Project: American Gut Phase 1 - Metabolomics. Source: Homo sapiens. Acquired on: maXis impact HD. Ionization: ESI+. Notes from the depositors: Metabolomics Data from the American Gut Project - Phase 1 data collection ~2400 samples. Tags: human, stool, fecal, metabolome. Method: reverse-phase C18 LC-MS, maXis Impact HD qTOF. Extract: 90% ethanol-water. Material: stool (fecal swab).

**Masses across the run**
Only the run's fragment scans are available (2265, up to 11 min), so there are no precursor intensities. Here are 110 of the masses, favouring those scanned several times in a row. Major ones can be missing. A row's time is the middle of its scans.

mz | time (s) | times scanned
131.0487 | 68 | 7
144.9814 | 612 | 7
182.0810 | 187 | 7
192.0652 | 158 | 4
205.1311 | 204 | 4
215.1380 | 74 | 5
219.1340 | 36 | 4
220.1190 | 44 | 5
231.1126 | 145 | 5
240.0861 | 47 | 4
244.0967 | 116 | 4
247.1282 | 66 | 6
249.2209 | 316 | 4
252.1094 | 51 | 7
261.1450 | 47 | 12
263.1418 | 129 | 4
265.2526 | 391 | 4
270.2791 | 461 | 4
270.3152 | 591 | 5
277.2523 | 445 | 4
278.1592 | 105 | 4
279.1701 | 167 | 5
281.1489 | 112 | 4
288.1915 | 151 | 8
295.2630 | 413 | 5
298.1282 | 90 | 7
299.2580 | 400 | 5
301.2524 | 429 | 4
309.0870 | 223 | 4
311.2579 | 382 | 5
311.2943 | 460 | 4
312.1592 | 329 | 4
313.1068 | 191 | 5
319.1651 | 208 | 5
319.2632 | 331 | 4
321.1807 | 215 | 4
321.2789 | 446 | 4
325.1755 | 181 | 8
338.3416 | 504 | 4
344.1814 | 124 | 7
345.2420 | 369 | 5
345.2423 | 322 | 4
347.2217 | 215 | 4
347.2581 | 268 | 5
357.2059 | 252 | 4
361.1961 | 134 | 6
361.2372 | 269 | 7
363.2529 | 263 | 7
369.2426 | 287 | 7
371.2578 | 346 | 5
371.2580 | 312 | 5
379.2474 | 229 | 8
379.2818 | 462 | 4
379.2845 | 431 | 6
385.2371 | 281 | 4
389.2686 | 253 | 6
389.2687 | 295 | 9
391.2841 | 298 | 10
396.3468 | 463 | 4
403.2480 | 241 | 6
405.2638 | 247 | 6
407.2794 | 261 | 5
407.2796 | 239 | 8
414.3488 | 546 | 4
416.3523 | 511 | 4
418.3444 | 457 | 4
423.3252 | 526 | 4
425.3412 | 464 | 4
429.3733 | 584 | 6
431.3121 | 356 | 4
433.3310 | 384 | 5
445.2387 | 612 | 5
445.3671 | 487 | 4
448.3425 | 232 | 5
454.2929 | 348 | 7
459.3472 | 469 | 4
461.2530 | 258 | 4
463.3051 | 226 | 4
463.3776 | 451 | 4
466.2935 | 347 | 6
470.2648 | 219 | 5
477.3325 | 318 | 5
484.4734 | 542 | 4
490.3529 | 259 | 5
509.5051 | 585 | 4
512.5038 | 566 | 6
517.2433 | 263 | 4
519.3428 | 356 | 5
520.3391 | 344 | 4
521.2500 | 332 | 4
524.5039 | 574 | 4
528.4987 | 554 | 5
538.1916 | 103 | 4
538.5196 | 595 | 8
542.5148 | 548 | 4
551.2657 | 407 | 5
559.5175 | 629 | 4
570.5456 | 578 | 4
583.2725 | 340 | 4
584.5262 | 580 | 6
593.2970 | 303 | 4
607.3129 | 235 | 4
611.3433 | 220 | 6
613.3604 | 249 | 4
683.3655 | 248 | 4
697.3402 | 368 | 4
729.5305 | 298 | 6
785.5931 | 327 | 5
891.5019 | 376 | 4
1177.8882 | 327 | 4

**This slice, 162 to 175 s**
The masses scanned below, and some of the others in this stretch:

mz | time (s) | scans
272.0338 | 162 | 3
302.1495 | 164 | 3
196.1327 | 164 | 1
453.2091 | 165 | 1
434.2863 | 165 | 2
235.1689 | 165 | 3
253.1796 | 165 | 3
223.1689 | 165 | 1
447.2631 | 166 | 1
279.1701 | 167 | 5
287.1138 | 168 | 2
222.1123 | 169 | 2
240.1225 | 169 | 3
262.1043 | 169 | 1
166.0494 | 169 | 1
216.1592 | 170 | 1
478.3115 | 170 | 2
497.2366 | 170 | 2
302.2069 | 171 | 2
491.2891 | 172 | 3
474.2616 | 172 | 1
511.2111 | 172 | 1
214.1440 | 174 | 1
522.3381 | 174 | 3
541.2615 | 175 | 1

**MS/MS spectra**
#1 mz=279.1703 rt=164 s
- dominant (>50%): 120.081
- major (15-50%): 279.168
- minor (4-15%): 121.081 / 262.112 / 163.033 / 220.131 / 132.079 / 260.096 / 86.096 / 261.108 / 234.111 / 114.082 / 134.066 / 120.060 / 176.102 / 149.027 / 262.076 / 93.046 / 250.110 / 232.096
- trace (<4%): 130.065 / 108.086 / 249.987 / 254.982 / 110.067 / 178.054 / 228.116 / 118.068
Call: [M+H]+ of C15H22N2O3; a weak lead is Phenylalanylisoleucine, CCC(C)C(NC(=O)C(N)Cc1ccccc1)C(=O)O or something close to it. Estimated probability 0.58.
Annotated peaks:
- 86.096 C5H12N+
- 120.081 C8H10N+
- 279.168 precursor

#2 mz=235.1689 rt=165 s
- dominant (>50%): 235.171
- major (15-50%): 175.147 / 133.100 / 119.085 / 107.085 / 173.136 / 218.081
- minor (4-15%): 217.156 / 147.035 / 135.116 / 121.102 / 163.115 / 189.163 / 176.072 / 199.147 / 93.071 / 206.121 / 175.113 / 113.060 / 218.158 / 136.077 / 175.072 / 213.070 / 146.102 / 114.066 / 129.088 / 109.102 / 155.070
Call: Neutral losses: 2 H2O to 199.147, CH2O2 to 189.163, C2H4O2 to 175.147. Small ions: 135.116 C10H15+, 119.085 C9H11+, 113.060 C6H9O2+, 107.085 C8H11+. No confident formula. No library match.

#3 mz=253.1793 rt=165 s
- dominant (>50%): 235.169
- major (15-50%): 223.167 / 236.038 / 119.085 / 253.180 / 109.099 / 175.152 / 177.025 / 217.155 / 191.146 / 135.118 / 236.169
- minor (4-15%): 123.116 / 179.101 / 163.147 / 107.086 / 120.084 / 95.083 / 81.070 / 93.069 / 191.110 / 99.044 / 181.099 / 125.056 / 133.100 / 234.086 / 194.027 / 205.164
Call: The ion is C15H25O3+.

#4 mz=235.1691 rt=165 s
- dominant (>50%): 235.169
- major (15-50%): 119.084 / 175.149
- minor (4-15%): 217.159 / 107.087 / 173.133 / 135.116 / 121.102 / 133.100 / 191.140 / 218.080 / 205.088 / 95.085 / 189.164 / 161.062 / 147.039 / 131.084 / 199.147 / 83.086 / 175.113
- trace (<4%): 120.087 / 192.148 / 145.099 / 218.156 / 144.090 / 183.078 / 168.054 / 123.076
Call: The ion is C15H23O2+.

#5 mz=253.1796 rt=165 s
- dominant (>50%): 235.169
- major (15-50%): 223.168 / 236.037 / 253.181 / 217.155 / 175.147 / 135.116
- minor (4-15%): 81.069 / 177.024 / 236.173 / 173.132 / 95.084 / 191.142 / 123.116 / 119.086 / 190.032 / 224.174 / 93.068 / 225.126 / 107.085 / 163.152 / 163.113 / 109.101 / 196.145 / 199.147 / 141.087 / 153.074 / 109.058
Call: The ion is C15H25O3+. Estimated probability 1.00.
Annotated peaks:
- 81.069 C6H9+
- 107.085 C8H11+
- 109.101 C8H13+
- 123.116 C9H15+
- 135.116 C10H15+
- 173.132 C13H17+
- 191.142 C13H19O+
- 199.147 C15H19+
- 223.168 C14H23O2+
- 235.169 C15H23O2+
- 253.181 precursor

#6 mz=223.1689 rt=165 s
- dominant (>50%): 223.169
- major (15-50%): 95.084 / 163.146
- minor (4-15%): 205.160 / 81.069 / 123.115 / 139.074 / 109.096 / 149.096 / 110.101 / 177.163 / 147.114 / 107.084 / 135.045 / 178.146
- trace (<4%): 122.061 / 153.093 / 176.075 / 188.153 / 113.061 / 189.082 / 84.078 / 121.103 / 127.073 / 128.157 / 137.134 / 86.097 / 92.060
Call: The ion is C14H23O2+.

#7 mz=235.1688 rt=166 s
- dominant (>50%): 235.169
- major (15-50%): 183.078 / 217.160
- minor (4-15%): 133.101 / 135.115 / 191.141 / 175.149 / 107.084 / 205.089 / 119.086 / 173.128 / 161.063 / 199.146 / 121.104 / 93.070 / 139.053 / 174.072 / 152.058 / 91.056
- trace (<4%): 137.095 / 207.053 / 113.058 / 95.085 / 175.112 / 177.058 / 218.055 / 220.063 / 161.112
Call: The ion is C15H23O2+.

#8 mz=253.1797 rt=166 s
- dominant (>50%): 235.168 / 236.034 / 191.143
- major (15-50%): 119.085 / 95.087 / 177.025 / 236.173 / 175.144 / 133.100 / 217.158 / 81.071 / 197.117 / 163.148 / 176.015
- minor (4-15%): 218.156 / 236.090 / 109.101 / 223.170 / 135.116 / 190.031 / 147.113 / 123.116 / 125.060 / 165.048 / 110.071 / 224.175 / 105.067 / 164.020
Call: The ion is C15H25O3+. Estimated probability 0.99.
Annotated peaks:
- 81.071 C6H9+
- 109.101 C8H13+
- 119.085 C9H11+
- 125.060 C7H9O2+
- 133.100 C10H13+
- 135.116 C10H15+
- 163.148 C12H19+
- 191.143 C13H19O+
- 197.117 C11H17O3+
- 217.158 C15H21O+
- 235.168 C15H23O2+

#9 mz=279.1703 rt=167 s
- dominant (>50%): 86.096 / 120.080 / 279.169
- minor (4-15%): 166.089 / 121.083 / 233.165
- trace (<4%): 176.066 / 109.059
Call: Likely formula C15H22N2O3 ([M+H]+, ion C15H23N2O3+). A better scan would help confirm this. Estimated probability 0.86.
Annotated peaks:
- 86.096 C5H12N+
- 120.080 C8H10N+
- 233.165 C14H21N2O+
- 279.169 precursor

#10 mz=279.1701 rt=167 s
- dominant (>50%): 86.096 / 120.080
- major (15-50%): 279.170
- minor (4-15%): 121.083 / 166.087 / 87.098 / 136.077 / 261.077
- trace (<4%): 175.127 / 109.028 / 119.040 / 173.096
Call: [M+H]+ of C15H22N2O3; a weak lead is H-Leu-Phe-OH, CC(C)CC(N)C(=O)NC(Cc1ccccc1)C(=O)O or something close to it. A better scan would help confirm this. Estimated probability 0.54.
Ranked candidates for C15H22N2O3 [M+H]+:
- H-Leu-Phe-OH, CC(C)CC(N)C(=O)NC(Cc1ccccc1)C(=O)O: 19%
- H-Ile-Phe, CCC(C)C(N)C(=O)NC(Cc1ccccc1)C(=O)O: 5%
- something else: 76%
Annotated peaks:
- 86.096 C5H12N+
- 120.080 C8H10N+
- 279.170 precursor

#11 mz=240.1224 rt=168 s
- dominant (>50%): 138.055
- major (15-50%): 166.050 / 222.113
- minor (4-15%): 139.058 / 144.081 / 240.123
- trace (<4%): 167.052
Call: Likely formula C12H17NO4 ([M+H]+, ion C12H18NO4+). Estimated probability 0.99.
Annotated peaks:
- 138.055 C7H8NO2+
- 144.081 C10H10N+
- 166.050 C8H8NO3+
- 240.123 precursor

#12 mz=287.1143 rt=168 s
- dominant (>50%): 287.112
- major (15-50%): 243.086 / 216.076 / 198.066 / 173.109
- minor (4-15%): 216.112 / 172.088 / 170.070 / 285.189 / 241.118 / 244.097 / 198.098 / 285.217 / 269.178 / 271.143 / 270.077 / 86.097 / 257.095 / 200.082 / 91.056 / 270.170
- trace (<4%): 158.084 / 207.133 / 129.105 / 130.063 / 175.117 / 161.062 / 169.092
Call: Likely formula C14H14N4O3 ([M+H]+, ion C14H15N4O3+).

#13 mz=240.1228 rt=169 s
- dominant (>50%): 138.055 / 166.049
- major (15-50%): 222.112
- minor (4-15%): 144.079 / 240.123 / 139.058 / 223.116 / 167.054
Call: Likely formula C12H17NO4 ([M+H]+, ion C12H18NO4+). Estimated probability 0.99.
Annotated peaks:
- 138.055 C7H8NO2+
- 166.049 C8H8NO3+
- 222.112 C12H16NO3+
- 240.123 precursor

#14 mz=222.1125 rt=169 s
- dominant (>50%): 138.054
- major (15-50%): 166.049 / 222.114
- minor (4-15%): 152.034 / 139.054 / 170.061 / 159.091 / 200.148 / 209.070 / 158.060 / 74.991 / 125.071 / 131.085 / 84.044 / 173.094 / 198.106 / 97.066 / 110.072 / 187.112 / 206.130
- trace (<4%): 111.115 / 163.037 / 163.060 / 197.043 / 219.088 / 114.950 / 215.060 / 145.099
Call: Appears at about the same time as scan 11, and together they fit one molecule, C12H17NO4, as [M+H]+ there and [M+H-H2O]+ here. The ion is then C12H16NO3+.
Annotated peaks:
- 84.044 C4H6NO+
- 131.085 C10H11+
- 138.054 C7H8NO2+
- 139.054 C11H7+
- 152.034 C7H6NO3+
- 158.060 C10H8NO+
- 166.049 C8H8NO3+
- 170.061 C11H8NO+
- 222.114 precursor

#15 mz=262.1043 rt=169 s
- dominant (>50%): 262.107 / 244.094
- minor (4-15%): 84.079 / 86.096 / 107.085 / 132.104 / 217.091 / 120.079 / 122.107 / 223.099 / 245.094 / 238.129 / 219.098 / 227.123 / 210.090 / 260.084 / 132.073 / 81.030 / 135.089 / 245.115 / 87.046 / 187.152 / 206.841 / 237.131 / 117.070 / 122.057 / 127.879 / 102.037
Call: Appears at about the same time as scan 11, and together they fit one molecule, C12H17NO4, as [M+H]+ there and [M+Na]+ here. From this scan alone: Neutral losses: H2O to 244.094, HNCO to 219.098. Small ions: 117.070 C9H9+, 107.085 C8H11+, 86.096 C5H12N+. Possible markers: 86.096 (leucine or isoleucine immonium). Ranked ion formulas (unconfirmed): C12H17NNaO4+ 0.19. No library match.

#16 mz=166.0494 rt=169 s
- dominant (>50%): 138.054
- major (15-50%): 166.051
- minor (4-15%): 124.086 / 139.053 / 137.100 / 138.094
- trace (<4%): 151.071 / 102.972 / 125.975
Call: Likely formula C8H7NO3 ([M+H]+, ion C8H8NO3+). Estimated probability 0.98.
Ranked candidates for C8H7NO3 [M+H]+:
- 5-Pyridoxolactone, Cc1ncc2c(c1O)COC2=O: 17%
- 4-Pyridoxolactone, Cc1ncc2c(c1O)C(=O)OC2: 8%
- 3-methyl-2H-1,3-benzoxazole-4,7-dione, CN1COC2=C1C(=O)C=CC2=O: 4%
- something else: 71%
Annotated peaks:
- 138.054 C7H8NO2+
- 166.051 precursor

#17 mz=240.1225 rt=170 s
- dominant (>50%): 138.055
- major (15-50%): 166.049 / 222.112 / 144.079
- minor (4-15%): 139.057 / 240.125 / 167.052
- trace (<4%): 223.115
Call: Likely formula C12H17NO4 ([M+H]+, ion C12H18NO4+). Estimated probability 0.96.
Annotated peaks:
- 138.055 C7H8NO2+
- 166.049 C8H8NO3+
- 222.112 C12H16NO3+
- 240.125 precursor

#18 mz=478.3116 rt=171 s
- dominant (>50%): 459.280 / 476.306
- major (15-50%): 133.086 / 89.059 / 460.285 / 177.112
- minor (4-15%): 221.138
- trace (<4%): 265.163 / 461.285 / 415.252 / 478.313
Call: Small ions: 133.086 C6H13O3+, 89.059 C4H9O2+. Possible markers: 133.086 (polyethylene glycol unit), 89.059 (polyethylene glycol unit). No confident formula. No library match.

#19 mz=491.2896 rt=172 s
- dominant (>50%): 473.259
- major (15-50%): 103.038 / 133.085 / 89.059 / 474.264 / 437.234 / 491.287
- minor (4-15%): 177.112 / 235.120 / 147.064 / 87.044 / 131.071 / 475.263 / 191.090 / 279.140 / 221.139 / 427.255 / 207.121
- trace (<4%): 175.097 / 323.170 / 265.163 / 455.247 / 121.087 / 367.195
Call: Small ions: 131.071 C6H11O3+, 103.038 C4H7O3+, 89.059 C4H9O2+, 87.044 C4H7O2+. Possible markers: 89.059 (polyethylene glycol unit). No confident formula. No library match.

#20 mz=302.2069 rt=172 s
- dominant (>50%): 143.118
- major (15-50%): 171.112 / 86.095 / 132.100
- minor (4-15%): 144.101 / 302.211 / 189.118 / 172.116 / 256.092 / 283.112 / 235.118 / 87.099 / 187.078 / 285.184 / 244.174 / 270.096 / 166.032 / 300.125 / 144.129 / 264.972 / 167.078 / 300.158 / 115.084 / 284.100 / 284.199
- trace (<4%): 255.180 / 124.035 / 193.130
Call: Likely formula C14H27N3O4 ([M+H]+, ion C14H28N3O4+). Estimated probability 0.82.
Ranked candidates for C14H27N3O4 [M+H]+:
- Gly-Ile-Ile, CCC(C)C(NC(=O)C(NC(=O)CN)C(C)CC)C(=O)O: 14%
- Gly-Leu-Ile, CCC(C)C(NC(=O)C(CC(C)C)NC(=O)CN)C(=O)O: 12%
- Gly-Ile-Leu, CCC(C)C(NC(=O)CN)C(=O)NC(CC(C)C)C(=O)O: 11%
- CC(C)CC(N)C(=O)NCC(=O)NC(CC(C)C)C(=O)O: 9%
- Ala-Val-Ile, CCC(C)C(NC(=O)C(NC(=O)C(C)N)C(C)C)C(=O)O: 5%
- something else: 49%
Annotated peaks:
- 86.095 C5H12N+
- 143.118 C7H15N2O+
- 144.101 C7H14NO2+
- 171.112 C8H15N2O2+

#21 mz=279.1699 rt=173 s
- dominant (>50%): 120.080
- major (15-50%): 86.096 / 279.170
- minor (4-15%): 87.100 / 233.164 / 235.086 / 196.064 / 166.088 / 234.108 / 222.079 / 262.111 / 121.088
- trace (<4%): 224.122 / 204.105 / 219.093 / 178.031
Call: [M+H]+ of C15H22N2O3; a weak lead is H-Leu-Phe-OH, CC(C)CC(N)C(=O)NC(Cc1ccccc1)C(=O)O or something close to it. A better scan would help confirm this. Estimated probability 0.54.
Ranked candidates for C15H22N2O3 [M+H]+:
- H-Leu-Phe-OH, CC(C)CC(N)C(=O)NC(Cc1ccccc1)C(=O)O: 37%
- H-Ile-Phe, CCC(C)C(N)C(=O)NC(Cc1ccccc1)C(=O)O: 4%
- something else: 59%
Annotated peaks:
- 86.096 C5H12N+
- 120.080 C8H10N+
- 233.164 C14H21N2O+
- 279.170 precursor

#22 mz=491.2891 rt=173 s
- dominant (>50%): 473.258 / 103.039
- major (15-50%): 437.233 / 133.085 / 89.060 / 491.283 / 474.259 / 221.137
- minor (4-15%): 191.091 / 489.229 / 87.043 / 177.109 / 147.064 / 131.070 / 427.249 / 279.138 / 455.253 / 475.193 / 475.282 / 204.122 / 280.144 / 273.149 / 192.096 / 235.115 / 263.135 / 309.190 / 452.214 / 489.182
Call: Small ions: 131.070 C6H11O3+, 103.039 C4H7O3+, 89.060 C4H9O2+, 87.043 C4H7O2+. Possible markers: 89.060 (polyethylene glycol unit). No confident formula. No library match.

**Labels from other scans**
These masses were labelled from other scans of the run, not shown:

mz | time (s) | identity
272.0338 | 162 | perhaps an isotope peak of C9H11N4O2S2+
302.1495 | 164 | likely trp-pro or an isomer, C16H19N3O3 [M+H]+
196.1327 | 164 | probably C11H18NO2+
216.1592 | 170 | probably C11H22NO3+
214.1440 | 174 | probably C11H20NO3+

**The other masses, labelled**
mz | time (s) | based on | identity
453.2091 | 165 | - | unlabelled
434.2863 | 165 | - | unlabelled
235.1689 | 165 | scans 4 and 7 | probably C15H23O2+
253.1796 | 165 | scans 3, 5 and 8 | probably C15H25O3+
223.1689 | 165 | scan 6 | probably C14H23O2+
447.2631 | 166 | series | probably a PEG-type polymer or detergent, in a series with steps of C2H4O
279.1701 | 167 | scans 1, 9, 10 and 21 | tentatively Phenylalanylisoleucine or an isomer, C15H22N2O3 [M+H]+
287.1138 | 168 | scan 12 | probably C14H14N4O3 [M+H]+
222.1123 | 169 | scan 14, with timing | probably [M+H-H2O]+ of the molecule that gives 240.1225 (C12H17NO4)
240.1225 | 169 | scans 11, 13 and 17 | probably C12H17NO4 [M+H]+
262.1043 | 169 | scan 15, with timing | probably [M+Na]+ of the molecule that gives 240.1225 (C12H17NO4)
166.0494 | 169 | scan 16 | probably C8H7NO3 [M+H]+
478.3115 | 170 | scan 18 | unlabelled
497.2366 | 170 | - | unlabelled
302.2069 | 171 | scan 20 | probably C14H27N3O4 [M+H]+
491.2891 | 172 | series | probably a PEG-type polymer or detergent, in a series with steps of C2H4O
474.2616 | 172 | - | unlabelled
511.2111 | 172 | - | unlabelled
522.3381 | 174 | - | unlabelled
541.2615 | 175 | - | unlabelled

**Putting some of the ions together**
- At 169 s, 3 masses probably come from one molecule, C12H17NO4: 240.1225 [M+H]+, 262.1043 [M+Na]+ and 222.1123 [M+H-H2O]+.